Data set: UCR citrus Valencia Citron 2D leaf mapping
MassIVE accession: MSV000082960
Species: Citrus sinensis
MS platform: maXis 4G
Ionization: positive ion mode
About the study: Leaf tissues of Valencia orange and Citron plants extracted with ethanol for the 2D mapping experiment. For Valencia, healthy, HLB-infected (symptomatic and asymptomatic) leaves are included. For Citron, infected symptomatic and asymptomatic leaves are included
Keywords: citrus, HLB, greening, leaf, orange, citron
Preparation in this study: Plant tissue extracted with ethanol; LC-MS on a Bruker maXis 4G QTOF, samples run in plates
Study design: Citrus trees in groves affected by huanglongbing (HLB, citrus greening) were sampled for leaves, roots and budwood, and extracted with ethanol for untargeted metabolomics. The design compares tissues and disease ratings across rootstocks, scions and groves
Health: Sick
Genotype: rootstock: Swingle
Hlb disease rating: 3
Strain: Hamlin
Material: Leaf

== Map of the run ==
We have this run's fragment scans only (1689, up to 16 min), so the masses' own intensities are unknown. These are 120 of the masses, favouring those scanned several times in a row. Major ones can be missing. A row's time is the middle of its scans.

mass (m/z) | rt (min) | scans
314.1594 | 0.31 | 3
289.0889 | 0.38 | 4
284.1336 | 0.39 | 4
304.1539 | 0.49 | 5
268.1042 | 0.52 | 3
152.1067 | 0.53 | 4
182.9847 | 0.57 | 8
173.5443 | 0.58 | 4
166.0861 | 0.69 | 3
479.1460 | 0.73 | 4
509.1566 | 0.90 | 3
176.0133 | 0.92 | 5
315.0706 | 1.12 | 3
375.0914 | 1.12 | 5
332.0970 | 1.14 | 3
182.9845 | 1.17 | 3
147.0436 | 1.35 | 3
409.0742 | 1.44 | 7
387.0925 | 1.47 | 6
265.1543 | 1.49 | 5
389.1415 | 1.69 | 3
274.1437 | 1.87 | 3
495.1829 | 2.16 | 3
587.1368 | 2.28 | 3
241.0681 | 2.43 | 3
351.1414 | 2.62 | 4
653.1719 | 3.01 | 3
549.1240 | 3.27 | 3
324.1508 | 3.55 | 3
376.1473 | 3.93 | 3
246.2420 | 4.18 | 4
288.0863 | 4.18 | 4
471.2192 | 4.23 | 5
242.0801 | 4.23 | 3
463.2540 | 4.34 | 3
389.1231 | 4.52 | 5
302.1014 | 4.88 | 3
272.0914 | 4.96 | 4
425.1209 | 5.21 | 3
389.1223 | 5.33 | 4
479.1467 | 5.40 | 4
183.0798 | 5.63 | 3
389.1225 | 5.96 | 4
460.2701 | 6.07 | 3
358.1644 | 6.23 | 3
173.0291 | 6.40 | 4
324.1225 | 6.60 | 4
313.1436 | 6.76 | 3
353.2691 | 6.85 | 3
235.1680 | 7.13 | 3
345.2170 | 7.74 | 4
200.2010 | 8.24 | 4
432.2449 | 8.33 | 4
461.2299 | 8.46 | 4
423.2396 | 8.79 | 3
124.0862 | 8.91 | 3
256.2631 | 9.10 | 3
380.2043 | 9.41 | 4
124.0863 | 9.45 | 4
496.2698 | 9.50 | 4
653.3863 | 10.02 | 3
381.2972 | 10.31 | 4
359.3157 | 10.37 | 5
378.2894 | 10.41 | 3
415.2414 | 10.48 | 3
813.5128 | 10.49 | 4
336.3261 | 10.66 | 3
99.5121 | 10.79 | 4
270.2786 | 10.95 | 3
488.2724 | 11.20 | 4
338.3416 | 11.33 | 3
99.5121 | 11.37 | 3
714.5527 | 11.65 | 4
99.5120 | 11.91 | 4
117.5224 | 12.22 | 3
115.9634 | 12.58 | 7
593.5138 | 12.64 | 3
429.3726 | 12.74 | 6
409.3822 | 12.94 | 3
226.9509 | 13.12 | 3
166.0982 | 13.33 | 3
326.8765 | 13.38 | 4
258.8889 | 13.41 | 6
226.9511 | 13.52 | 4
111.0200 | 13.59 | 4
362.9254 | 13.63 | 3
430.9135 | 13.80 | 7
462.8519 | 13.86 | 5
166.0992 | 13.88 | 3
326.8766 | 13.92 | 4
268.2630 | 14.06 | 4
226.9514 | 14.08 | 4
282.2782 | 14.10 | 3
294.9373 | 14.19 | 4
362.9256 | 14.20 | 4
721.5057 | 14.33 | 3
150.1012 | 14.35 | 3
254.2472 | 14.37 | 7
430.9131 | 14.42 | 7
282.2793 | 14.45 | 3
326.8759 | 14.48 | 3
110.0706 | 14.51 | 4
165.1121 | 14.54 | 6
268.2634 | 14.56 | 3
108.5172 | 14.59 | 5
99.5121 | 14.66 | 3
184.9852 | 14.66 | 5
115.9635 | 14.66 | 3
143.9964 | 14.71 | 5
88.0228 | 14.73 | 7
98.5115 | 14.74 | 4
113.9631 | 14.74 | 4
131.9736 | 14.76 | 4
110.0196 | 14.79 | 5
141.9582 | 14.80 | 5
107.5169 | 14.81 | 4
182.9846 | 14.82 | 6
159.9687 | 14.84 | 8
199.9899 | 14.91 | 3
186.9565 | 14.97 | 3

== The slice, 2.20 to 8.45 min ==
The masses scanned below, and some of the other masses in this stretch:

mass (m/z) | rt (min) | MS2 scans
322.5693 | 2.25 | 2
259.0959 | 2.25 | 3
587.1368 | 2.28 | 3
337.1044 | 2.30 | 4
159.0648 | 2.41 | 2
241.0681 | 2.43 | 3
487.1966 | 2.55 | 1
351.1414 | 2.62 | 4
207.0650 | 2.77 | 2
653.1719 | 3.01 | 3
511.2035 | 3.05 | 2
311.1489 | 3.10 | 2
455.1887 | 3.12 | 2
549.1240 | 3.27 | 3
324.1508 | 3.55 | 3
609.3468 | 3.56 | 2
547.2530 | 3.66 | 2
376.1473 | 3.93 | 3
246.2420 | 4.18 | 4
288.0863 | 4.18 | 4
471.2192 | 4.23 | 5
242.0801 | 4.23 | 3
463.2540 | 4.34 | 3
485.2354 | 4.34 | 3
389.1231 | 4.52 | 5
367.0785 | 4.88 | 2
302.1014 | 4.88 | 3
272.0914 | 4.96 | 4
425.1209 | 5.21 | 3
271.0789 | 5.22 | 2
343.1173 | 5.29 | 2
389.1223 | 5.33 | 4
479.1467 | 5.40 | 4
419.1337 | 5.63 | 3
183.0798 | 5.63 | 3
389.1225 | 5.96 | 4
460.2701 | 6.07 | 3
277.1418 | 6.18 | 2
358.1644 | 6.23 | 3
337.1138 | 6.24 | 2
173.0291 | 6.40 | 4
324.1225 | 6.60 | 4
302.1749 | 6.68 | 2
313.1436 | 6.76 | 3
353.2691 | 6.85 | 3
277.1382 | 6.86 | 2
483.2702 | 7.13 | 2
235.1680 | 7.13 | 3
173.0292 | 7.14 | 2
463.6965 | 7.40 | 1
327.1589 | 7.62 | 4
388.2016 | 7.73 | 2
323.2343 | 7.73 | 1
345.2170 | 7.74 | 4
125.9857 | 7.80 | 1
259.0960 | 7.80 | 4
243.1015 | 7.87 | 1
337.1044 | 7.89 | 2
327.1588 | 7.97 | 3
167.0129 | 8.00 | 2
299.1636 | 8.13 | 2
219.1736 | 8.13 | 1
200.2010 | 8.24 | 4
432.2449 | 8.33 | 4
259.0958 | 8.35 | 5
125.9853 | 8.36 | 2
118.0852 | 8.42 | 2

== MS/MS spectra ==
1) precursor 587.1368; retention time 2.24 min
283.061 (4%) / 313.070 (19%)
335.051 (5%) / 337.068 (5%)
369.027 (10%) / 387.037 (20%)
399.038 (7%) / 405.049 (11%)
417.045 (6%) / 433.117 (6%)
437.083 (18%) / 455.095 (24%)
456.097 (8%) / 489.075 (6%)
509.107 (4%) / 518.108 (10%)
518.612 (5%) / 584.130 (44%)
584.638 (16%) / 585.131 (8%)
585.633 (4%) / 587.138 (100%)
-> C26H28NaO14+; most likely C26H28O14 as [M+Na]+. No structure assigned.
Annotated peaks: m/z 587.138 C26H28NaO14+ (precursor); m/z 455.095 C21H20NaO10+ (loss of C5H8O4); m/z 387.037 C18H11O10+; m/z 335.051 C17H12NaO6+; m/z 283.061 C16H11O5+

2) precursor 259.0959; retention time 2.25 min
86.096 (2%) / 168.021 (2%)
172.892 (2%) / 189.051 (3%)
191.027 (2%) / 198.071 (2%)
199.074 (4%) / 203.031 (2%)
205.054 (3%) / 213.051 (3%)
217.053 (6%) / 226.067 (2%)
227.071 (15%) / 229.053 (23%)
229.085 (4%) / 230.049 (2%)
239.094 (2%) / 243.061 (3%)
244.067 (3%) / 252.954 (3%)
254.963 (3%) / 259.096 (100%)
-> Ion formula C15H15O4+; adduct and structure open. This scan alone may not settle the call.

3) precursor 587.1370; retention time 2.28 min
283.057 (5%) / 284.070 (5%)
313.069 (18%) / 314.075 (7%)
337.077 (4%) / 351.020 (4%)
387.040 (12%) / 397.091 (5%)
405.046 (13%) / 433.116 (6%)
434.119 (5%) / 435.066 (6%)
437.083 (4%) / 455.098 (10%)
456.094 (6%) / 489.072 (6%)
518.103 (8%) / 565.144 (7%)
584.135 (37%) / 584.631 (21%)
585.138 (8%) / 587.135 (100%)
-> Best ion formula, uncertain: C26H28NaO14+.
Annotated peaks: m/z 587.135 C26H28NaO14+ (precursor); m/z 435.066 C21H16NaO9+ (loss of C5H12O5); m/z 433.116 C21H21O10+ (loss of C5H7NaO4); m/z 351.020 C11H11O13+; m/z 337.077 C12H17O11+; m/z 283.057 C14H12NaO5+
Structure candidates for C26H28O14 [M+Na]+, most likely first: 0.17 O=c1cc(-c2ccc(O)cc2)oc2c(C3OC(CO)C(O)C(O)C3OC3OC(CO)C(O)C3O)c(O)cc(O)c12; 0.04 Isovitexin 2''-O-arabinoside, O=c1cc(-c2ccc(O)cc2)oc2cc(O)c(C3OC(CO)C(O)C(O)C3OC3OCC(O)C(O)C3O)c(O)c12; 0.04 O=c1cc(-c2ccc(O)cc2)oc2cc(O)c(C3OC(CO)C(O)C(O)C3OC3COC(O)C(O)C3O)c(O)c12; 0.75 something else

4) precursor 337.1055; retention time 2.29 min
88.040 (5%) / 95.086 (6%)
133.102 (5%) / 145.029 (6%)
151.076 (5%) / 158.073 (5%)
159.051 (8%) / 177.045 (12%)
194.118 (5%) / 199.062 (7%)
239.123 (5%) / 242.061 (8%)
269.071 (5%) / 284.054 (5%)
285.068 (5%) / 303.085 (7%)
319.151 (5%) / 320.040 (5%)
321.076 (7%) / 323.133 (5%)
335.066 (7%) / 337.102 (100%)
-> Low-mass fragments fit 133.102 C10H13+, 95.086 C7H11+, 88.040 C3H6NO2+.

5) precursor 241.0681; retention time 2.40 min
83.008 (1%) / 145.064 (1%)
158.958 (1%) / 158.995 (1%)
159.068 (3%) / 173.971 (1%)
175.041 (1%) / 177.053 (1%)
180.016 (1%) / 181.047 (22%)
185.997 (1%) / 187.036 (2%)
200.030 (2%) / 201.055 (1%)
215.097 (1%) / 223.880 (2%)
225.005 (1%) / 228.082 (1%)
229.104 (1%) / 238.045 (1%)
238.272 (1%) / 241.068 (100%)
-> [M+Na]+ of C9H14O6; best candidate, uncertain: triacetin, CC(=O)OCC(COC(C)=O)OC(C)=O.
Annotated peaks: m/z 241.068 C9H14NaO6+ (precursor); m/z 181.047 C7H10NaO4+ (loss of C2H4O2); m/z 177.053 C8H10NaO3+ (loss of CH2O2 + H2O)
Structure candidates for C9H14O6 [M+Na]+, most likely first: 0.57 triacetin, CC(=O)OCC(COC(C)=O)OC(C)=O; 0.07 dimethyl 3-acetyloxypentanedioate, COC(=O)CC(CC(=O)OC)OC(C)=O; 0.36 something else

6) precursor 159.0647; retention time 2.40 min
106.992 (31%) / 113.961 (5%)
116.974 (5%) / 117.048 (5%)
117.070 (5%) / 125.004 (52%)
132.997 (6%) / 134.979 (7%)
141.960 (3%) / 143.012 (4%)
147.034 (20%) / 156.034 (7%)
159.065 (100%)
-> Best ion formula, uncertain: C7H11O4+. This scan alone may not settle the call.

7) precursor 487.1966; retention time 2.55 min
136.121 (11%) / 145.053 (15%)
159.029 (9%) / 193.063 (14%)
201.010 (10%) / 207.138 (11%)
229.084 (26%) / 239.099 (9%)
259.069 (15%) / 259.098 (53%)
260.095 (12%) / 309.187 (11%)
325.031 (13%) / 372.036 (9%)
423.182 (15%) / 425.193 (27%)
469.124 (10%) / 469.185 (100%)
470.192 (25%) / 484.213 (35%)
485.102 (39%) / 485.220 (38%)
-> Neutral losses: H2O to 469.185, CH2O2 + H2O to 423.182.

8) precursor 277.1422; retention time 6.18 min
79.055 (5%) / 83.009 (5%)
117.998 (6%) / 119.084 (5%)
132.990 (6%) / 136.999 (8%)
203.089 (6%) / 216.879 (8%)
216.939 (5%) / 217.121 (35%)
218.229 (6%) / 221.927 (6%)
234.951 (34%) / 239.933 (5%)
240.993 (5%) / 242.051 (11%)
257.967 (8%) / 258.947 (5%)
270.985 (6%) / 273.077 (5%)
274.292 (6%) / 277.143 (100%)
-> Neutral losses: C2H4O2 to 217.121. Low-mass fragments fit 79.055 C6H7+.

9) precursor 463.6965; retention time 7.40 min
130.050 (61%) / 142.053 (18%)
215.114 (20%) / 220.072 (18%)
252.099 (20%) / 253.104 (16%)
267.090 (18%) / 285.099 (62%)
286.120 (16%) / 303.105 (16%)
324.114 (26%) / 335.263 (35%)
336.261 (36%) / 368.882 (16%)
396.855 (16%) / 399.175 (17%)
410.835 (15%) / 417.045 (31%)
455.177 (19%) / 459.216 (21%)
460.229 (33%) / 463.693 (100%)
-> Low-mass fragments fit 130.050 C5H8NO3+.

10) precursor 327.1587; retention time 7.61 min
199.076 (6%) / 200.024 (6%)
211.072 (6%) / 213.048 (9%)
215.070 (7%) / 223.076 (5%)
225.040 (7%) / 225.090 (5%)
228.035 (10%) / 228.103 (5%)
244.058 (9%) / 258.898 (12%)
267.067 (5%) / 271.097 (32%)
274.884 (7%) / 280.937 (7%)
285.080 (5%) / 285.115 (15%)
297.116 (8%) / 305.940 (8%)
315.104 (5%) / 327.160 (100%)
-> Best ion formula, uncertain: C20H23O4+.

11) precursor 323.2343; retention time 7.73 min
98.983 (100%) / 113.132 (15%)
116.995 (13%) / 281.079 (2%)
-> [M+H]+ of C16H35O4P; best candidate, uncertain: Bis(2-ethylhexyl) phosphate, CCCCC(CC)COP(=O)(O)OCC(CC)CCCC. Class: Organic phosphoric acids and derivatives.
Annotated peaks: m/z 113.132 C8H17+; m/z 98.983 H4O4P+
Structure candidates for C16H35O4P [M+H]+, most likely first: 0.62 Bis(2-ethylhexyl) phosphate, CCCCC(CC)COP(=O)(O)OCC(CC)CCCC; 0.38 something else

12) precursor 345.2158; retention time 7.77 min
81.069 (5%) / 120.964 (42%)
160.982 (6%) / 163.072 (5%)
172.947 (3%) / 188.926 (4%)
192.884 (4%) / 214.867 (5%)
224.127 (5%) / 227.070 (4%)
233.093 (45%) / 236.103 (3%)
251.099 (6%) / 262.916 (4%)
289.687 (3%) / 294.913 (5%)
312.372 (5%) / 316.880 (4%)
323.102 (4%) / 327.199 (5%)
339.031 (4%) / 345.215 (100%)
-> Elutes with scan 11, and the two masses fit one molecule, C16H35O4P, as [M+H]+ there and [M+Na]+ here. [M+Na]+ of C16H35O4P; best candidate, uncertain: Bis(2-ethylhexyl) phosphate, CCCCC(CC)COP(=O)(O)OCC(CC)CCCC.

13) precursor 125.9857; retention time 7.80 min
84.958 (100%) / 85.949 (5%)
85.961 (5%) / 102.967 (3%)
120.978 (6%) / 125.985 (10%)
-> Probably not a sample metabolite as such: calcium adduct ion, CaC3H4NO2+.

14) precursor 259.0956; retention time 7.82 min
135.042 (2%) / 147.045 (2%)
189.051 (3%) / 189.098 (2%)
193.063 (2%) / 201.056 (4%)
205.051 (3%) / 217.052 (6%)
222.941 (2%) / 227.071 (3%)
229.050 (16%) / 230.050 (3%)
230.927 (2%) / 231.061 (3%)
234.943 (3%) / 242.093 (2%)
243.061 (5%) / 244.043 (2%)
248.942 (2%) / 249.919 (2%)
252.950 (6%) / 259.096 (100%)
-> Best ion formula, uncertain: C15H15O4+.

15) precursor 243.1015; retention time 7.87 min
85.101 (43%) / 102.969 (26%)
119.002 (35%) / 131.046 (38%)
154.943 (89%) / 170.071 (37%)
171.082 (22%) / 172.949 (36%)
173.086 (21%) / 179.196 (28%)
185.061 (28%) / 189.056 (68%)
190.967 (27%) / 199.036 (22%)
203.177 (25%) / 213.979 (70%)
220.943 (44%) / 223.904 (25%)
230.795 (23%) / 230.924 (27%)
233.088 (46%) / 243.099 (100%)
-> Ion formula C15H15O3+; adduct and structure open. This scan alone may not settle the call.

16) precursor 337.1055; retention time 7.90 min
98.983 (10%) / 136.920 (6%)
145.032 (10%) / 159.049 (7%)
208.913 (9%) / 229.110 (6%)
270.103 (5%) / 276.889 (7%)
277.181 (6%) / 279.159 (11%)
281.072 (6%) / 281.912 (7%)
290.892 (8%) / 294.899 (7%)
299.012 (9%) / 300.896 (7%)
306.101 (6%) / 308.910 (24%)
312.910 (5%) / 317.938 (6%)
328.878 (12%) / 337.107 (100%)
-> Best ion formula, uncertain: C18H18NaO5+. This ion alone may not settle the call.

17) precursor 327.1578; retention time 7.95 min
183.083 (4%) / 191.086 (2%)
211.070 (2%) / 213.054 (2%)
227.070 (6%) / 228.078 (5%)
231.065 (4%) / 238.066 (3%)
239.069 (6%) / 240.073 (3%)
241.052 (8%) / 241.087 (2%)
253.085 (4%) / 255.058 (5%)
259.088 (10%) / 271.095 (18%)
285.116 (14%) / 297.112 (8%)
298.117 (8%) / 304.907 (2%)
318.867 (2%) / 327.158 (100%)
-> Best ion formula, uncertain: C20H23O4+.

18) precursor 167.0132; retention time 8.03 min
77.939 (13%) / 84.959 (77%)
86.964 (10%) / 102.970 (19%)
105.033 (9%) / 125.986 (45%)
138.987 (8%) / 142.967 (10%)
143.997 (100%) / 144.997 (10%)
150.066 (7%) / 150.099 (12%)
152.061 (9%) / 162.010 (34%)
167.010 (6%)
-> Likely inorganic or metal-containing ion.

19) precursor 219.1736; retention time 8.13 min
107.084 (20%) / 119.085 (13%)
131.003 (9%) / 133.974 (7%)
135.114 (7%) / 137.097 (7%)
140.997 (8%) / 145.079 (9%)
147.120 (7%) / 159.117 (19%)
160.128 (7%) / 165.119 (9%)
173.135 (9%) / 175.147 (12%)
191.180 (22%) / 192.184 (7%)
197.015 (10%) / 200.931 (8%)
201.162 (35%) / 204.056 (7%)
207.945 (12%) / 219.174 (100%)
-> Ion formula C15H23O+; adduct and structure open.

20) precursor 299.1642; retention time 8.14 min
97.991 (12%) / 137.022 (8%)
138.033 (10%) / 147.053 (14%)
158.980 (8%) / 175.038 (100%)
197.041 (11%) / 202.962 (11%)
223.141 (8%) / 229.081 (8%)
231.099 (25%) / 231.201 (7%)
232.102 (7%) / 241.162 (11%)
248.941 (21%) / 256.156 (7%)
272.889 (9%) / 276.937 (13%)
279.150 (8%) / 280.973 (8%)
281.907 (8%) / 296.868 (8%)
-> Ion formula C19H23O3+; adduct and structure open. Some main peaks are unassigned, so the spectrum may be mixed.

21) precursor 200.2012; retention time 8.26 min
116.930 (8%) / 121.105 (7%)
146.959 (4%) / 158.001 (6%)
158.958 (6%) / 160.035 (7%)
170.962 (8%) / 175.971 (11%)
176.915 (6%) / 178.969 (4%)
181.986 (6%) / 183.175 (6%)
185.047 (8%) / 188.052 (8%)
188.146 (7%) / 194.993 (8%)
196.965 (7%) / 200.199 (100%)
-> Best ion formula, uncertain: C12H26NO+. This scan alone may not settle the call.

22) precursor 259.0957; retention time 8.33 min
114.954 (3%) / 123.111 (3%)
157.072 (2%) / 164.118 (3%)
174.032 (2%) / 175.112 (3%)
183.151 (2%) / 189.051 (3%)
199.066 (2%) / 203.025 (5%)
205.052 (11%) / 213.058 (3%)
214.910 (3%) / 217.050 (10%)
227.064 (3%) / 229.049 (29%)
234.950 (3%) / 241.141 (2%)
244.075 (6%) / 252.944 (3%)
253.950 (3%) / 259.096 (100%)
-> C15H15O4+; most likely C15H14O4 as [M+H]+. No structure assigned.
Annotated peaks: m/z 259.096 C15H15O4+ (precursor); m/z 229.049 C13H9O4+ (loss of C2H6); m/z 217.050 C12H9O4+ (loss of C3H6); m/z 175.112 C12H15O+ (loss of C3O3)
Structure candidates for C15H14O4 [M+H]+, most likely first: 0.10 5-Methoxyseselin, COc1cc2c(c3oc(=O)ccc13)C=CC(C)(C)O2; 0.05 Ptaeroxylin, CC1=CCc2c(cc3oc(C)cc(=O)c3c2O)OC1; 0.04 Alloxanthoxyletin, COc1cc2oc(=O)ccc2c2c1C=CC(C)(C)O2; 0.81 something else

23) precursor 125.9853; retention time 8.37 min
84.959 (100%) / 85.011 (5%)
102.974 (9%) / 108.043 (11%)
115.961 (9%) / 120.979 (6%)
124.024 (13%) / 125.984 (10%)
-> Probably not a sample metabolite as such: calcium adduct ion, CaC3H4NO2+.

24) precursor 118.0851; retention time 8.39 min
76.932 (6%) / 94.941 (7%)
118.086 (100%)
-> Best ion formula, uncertain: C5H12NO2+. This scan alone may not settle the call.

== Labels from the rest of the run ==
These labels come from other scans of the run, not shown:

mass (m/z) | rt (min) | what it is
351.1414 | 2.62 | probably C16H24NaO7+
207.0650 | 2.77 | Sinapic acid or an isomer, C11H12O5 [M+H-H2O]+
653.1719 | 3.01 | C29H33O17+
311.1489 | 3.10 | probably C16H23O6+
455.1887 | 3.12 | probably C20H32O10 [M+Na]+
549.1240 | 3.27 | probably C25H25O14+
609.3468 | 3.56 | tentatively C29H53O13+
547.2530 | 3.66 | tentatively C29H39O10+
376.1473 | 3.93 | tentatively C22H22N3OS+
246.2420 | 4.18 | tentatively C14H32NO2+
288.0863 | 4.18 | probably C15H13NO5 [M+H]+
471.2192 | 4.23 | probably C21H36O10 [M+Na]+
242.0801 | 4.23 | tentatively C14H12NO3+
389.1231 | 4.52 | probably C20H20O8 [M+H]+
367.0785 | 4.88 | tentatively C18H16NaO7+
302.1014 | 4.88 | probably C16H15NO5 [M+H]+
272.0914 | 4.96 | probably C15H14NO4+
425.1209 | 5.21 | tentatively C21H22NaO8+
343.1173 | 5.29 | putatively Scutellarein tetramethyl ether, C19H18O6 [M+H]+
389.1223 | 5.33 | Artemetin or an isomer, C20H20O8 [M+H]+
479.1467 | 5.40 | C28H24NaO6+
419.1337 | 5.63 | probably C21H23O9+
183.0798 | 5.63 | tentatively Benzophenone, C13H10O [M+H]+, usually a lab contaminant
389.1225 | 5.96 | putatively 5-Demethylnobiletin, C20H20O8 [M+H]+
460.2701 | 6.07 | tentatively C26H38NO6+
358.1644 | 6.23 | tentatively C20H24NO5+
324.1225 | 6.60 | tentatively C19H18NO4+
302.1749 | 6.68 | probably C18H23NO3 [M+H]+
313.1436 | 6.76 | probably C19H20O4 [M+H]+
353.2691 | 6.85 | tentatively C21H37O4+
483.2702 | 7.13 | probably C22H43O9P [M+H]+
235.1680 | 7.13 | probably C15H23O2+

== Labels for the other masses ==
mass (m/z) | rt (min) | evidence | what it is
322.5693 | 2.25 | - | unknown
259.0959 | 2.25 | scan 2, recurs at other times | probably C15H15O4+ (perhaps background, or a peak's tail)
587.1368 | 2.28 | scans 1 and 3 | probably C26H28O14 [M+Na]+
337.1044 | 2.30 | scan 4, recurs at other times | unknown (perhaps background, or a peak's tail)
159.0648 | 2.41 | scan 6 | tentatively C7H11O4+
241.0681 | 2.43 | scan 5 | tentatively triacetin, C9H14O6 [M+Na]+
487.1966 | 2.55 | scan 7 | unknown
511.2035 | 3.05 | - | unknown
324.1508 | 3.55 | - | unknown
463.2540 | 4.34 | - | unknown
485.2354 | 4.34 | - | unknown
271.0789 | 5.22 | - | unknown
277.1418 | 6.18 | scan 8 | unknown
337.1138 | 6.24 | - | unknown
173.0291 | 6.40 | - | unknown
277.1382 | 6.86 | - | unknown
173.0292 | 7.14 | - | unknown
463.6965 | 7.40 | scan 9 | unknown
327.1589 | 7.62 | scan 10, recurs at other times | tentatively C20H23O4+ (perhaps background, or a peak's tail)
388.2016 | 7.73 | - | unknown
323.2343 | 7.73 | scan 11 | tentatively Bis(2-ethylhexyl) phosphate, C16H35O4P [M+H]+, usually a lab contaminant
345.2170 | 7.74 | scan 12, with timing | probably [M+Na]+ of the molecule that gives 323.2343 (tentatively Bis(2-ethylhexyl) phosphate), usually a lab contaminant
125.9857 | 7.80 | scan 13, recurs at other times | probably a calcium adduct ion (perhaps background, or a peak's tail)
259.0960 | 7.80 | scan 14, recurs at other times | tentatively C15H15O4+ (perhaps background, or a peak's tail)
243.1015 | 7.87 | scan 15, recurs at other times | probably C15H15O3+ (perhaps background, or a peak's tail)
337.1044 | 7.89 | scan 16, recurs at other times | tentatively C18H18NaO5+ (perhaps background, or a peak's tail)
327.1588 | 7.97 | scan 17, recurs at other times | tentatively C20H23O4+ (perhaps background, or a peak's tail)
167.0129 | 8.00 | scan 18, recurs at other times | probably an inorganic or metal-containing ion (perhaps background, or a peak's tail)
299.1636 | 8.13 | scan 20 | probably C19H23O3+ (the spectrum may be mixed)
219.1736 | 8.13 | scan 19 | probably C15H23O+
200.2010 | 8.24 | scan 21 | tentatively C12H26NO+
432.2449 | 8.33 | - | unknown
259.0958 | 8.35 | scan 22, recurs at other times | probably C15H14O4 [M+H]+ (perhaps background, or a peak's tail)
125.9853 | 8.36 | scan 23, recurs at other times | probably a calcium adduct ion (perhaps background, or a peak's tail)
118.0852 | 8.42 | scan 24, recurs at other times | tentatively C5H12NO2+ (perhaps background, or a peak's tail)

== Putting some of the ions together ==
- At 7.73 min, 2 masses probably come from one molecule, tentatively Bis(2-ethylhexyl) phosphate (C16H35O4P), usually a lab contaminant: 323.2343 [M+H]+ and 345.2170 [M+Na]+.